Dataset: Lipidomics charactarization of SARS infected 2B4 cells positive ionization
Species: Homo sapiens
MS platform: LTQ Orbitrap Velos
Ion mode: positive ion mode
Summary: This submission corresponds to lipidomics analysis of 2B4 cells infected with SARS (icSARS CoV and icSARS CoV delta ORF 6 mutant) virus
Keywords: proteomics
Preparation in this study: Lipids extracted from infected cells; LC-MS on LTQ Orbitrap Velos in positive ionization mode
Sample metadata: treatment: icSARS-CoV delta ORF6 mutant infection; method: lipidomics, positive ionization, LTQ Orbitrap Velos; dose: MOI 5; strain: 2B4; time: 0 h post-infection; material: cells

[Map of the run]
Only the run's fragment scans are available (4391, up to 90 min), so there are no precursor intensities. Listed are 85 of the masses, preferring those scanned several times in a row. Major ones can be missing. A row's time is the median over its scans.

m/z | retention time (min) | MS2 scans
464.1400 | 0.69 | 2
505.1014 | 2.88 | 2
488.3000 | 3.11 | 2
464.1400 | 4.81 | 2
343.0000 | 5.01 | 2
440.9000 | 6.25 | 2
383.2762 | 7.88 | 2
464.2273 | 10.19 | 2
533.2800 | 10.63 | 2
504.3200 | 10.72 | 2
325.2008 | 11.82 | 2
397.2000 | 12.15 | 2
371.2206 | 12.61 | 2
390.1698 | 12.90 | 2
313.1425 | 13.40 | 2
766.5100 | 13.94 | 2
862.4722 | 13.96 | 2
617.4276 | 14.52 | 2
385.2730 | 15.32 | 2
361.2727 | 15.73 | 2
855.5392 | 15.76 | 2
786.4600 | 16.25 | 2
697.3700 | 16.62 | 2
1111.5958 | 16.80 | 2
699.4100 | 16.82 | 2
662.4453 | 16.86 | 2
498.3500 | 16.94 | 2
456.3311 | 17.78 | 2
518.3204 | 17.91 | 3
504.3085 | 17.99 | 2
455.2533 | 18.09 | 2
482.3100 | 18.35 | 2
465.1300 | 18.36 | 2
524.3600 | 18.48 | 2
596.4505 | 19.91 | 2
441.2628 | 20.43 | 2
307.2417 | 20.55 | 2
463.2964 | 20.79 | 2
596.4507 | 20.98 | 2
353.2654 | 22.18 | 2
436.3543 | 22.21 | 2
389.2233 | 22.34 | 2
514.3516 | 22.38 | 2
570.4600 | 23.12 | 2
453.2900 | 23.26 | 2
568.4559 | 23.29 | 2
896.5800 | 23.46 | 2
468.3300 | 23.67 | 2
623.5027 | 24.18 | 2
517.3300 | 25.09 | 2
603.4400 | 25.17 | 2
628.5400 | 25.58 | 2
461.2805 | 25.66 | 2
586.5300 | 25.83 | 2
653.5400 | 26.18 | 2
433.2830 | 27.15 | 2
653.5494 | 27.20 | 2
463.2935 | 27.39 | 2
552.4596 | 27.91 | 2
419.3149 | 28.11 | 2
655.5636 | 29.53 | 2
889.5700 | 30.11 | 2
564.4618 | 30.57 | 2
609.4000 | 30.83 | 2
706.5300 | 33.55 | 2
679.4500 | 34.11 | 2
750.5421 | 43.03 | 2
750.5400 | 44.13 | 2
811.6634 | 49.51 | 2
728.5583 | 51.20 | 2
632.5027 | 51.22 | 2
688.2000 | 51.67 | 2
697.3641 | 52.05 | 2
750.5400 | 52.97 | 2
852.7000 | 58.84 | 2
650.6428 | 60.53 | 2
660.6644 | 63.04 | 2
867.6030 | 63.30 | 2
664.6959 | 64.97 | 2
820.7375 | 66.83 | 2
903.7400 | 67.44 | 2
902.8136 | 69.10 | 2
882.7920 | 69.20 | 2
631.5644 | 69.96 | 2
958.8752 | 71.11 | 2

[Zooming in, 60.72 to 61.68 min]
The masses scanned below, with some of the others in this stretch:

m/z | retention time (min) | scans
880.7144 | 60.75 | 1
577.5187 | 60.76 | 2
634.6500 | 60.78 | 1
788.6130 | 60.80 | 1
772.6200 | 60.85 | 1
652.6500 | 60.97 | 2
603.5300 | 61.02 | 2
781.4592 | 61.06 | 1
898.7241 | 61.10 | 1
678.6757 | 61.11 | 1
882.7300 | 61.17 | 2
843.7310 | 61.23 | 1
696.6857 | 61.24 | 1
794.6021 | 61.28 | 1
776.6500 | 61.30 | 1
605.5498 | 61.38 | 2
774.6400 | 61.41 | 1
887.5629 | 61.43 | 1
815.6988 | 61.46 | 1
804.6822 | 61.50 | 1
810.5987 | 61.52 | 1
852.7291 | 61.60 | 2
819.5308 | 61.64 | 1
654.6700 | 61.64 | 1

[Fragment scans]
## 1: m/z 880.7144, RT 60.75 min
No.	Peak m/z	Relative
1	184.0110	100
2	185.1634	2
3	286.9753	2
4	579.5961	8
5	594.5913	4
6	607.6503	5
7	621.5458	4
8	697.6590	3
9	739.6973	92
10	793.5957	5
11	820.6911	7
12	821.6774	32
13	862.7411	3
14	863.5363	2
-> Ion formula probably C52H99NO7P+. Class: Glycerophospholipids. This scan alone may not settle the call.
Peak assignments:
- 821.6774 = C50H94O6P+ (loss of C2H5NO)
- 820.6911 = C50H95NO5P+ (loss of C2H4O2)
- 739.6973 = C50H91O3+

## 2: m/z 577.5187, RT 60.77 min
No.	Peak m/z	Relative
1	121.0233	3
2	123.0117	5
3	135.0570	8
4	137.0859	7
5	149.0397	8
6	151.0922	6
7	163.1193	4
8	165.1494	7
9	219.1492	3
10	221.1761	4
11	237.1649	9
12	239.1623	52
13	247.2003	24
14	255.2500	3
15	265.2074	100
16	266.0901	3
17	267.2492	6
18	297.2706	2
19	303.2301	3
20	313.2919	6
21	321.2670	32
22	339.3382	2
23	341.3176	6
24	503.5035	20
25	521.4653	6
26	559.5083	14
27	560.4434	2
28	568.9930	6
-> Ion formula C37H69O4+; adduct and structure open. This scan alone may not settle the call.

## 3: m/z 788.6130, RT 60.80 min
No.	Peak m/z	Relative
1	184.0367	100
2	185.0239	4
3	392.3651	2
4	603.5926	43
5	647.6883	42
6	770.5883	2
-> Tentatively the lipid PC 36:1 (C44H86NO8P, [M+H]+). This scan alone may not settle the call.
Peak assignments:
- 184.0367 = C4H11NO5P+

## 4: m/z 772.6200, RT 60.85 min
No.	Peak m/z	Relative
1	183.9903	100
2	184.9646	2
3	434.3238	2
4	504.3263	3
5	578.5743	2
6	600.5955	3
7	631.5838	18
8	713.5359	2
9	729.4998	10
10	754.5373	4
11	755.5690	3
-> Ion formula probably C44H87NO7P+. This scan alone may not settle the call.

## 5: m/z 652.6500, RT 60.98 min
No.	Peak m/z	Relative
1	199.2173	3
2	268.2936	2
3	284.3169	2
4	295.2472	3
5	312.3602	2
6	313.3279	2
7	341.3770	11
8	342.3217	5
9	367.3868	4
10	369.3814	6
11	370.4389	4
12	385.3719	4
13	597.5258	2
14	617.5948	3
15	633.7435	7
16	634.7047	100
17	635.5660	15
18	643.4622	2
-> Ion formula probably C42H84NO3+. What was isolated is the M+2 isotope of that ion.

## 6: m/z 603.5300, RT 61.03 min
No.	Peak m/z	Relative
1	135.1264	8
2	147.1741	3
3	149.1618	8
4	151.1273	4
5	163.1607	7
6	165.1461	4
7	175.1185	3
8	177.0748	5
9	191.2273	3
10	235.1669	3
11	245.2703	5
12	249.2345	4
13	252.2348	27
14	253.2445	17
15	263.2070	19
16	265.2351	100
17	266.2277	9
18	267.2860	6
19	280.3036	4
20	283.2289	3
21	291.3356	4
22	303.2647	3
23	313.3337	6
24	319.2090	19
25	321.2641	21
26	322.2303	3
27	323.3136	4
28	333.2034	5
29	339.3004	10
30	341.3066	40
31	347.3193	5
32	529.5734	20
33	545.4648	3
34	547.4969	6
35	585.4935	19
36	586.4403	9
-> Ion formula C39H71O4+; adduct and structure open. This scan alone may not settle the call. Much of the strong signal is not assigned to this ion.

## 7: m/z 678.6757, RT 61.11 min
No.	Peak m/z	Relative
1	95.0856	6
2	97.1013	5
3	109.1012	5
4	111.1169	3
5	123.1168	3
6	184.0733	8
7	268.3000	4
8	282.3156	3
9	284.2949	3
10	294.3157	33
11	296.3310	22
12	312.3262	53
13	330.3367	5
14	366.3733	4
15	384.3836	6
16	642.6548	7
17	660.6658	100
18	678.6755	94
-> Tentatively the lipid Cer 44:1;O2 (C44H87NO3, [M+H]+).
Peak assignments:
- 678.6755 = C44H88NO3+ precursor
- 660.6658 = C44H86NO2+ (loss of H2O)
- 642.6548 = C44H84NO+ (loss of 2 H2O)
- 384.3836 = C24H50NO2+
- 366.3733 = C24H48NO+
- 330.3367 = C20H44NO2+
- 312.3262 = C20H42NO+
- 296.3310 = C20H42N+
- 294.3157 = C20H40N+
- 268.3000 = C18H38N+
- 109.1012 = C8H13+
- 97.1013 = C7H13+
- 95.0856 = C7H11+

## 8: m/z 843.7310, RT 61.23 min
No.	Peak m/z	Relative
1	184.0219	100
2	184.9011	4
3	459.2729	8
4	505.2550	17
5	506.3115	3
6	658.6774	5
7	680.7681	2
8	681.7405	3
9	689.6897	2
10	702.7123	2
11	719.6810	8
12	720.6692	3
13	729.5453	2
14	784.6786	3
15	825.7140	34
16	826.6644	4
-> Ion formula probably C49H100N2O6P+. This scan alone may not settle the call. Much of the strong signal is not assigned to this ion.

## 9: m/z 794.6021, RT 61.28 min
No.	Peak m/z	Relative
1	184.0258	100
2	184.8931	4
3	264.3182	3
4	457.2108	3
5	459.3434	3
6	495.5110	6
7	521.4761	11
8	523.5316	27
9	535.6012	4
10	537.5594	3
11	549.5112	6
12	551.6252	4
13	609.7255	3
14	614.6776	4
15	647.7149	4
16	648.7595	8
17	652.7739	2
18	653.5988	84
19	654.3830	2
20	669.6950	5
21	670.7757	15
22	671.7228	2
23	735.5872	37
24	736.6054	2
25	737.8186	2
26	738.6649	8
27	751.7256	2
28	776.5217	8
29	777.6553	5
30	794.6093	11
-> Ion formula probably C46H85NO7P+. This scan alone may not settle the call.

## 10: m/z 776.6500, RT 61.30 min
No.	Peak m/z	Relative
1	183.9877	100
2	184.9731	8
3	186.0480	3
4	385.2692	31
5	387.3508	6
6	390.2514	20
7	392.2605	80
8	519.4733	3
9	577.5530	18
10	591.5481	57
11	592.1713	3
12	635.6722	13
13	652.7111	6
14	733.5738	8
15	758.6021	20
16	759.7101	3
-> Ion formula probably C44H91NO7P+.

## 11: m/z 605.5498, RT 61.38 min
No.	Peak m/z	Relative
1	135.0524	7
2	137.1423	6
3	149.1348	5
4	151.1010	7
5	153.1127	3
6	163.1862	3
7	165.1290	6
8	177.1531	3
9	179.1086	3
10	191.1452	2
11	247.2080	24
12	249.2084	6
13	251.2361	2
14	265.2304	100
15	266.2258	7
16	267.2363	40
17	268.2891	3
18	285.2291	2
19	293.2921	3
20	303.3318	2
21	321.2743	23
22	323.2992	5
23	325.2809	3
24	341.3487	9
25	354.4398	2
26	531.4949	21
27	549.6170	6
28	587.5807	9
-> Ion formula probably C39H73O4+.

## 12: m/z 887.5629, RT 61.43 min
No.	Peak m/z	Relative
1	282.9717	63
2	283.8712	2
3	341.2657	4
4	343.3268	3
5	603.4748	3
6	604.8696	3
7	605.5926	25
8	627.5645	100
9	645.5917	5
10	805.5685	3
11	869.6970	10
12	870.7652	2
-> Tentatively the lipid PI 38:4 (C47H83O13P, [M+H]+). This scan alone may not settle the call.

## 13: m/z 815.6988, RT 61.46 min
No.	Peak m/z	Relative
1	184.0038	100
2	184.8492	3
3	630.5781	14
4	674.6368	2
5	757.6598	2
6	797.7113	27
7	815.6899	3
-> Ion formula probably C47H96N2O6P+.

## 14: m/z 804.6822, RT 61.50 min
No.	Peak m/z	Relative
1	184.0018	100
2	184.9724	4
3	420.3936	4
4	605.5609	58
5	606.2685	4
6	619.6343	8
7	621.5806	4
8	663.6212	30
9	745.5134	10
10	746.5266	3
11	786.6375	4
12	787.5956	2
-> Ion formula probably C46H95NO7P+. This scan alone may not settle the call.

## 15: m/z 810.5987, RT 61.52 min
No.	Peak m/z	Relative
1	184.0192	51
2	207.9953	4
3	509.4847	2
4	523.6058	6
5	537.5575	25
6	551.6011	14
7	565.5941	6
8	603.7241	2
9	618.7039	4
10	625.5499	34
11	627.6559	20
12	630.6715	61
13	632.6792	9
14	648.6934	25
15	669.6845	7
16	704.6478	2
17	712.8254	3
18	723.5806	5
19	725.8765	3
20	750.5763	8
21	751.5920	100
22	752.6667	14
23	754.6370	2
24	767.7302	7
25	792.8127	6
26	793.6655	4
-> Ion formula probably C46H85NO8P+.

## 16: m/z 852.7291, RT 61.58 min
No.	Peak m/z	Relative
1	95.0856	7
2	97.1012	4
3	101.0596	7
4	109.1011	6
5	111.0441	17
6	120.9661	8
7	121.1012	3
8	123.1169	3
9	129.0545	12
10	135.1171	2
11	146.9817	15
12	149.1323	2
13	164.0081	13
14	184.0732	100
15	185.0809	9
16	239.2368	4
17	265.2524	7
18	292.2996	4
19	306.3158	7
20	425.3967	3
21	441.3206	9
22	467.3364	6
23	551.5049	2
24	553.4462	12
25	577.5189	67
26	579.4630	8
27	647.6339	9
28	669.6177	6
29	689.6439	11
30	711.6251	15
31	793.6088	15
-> Small ions: 129.0545 C6H9O3+, 111.0441 C6H7O2+, 109.1011 C8H13+, 101.0596 C5H9O2+, 95.0856 C7H11+.

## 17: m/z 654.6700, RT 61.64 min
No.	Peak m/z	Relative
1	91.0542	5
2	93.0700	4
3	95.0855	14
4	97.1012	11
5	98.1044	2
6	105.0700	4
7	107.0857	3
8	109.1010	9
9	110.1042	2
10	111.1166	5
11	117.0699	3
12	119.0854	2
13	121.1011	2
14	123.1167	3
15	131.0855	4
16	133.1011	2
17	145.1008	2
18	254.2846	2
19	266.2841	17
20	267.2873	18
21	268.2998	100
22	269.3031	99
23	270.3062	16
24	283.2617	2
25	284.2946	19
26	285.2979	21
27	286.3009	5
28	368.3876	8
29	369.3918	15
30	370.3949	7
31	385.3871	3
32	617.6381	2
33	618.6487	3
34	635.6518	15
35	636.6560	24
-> Small ions: 109.1010 C8H13+, 97.1012 C7H13+, 95.0855 C7H11+, 91.0542 C7H7+.

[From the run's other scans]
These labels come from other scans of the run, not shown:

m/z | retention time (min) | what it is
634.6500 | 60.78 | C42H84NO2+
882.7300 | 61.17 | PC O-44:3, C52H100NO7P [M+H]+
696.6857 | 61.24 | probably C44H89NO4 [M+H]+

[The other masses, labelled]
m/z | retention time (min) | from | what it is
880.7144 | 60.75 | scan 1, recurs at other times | tentatively C52H99NO7P+ (perhaps background, or a peak's tail)
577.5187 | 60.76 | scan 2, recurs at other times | probably C37H69O4+ (perhaps background, or a peak's tail)
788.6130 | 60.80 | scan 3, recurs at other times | tentatively PC 36:1, C44H86NO8P [M+H]+ (perhaps background, or a peak's tail)
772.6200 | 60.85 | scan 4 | tentatively C44H87NO7P+
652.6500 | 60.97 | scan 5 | perhaps an isotope peak of C42H84NO3+
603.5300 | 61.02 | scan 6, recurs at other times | probably C39H71O4+ (the spectrum may be mixed) (perhaps background, or a peak's tail)
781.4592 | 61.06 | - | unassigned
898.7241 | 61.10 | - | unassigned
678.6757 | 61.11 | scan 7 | tentatively Cer 44:1;O2, C44H87NO3 [M+H]+
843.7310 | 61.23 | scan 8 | tentatively C49H100N2O6P+ (the spectrum may be mixed)
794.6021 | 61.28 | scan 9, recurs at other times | tentatively C46H85NO7P+ (perhaps background, or a peak's tail)
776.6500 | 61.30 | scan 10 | tentatively C44H91NO7P+
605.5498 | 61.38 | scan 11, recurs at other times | tentatively C39H73O4+ (perhaps background, or a peak's tail)
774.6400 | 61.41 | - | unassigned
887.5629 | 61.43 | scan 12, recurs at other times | tentatively PI 38:4, C47H83O13P [M+H]+ (perhaps background, or a peak's tail)
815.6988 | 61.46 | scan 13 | tentatively C47H96N2O6P+
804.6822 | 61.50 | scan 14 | tentatively C46H95NO7P+
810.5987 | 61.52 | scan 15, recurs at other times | tentatively C46H85NO8P+ (perhaps background, or a peak's tail)
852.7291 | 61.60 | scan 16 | unassigned
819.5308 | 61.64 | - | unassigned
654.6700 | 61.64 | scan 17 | unassigned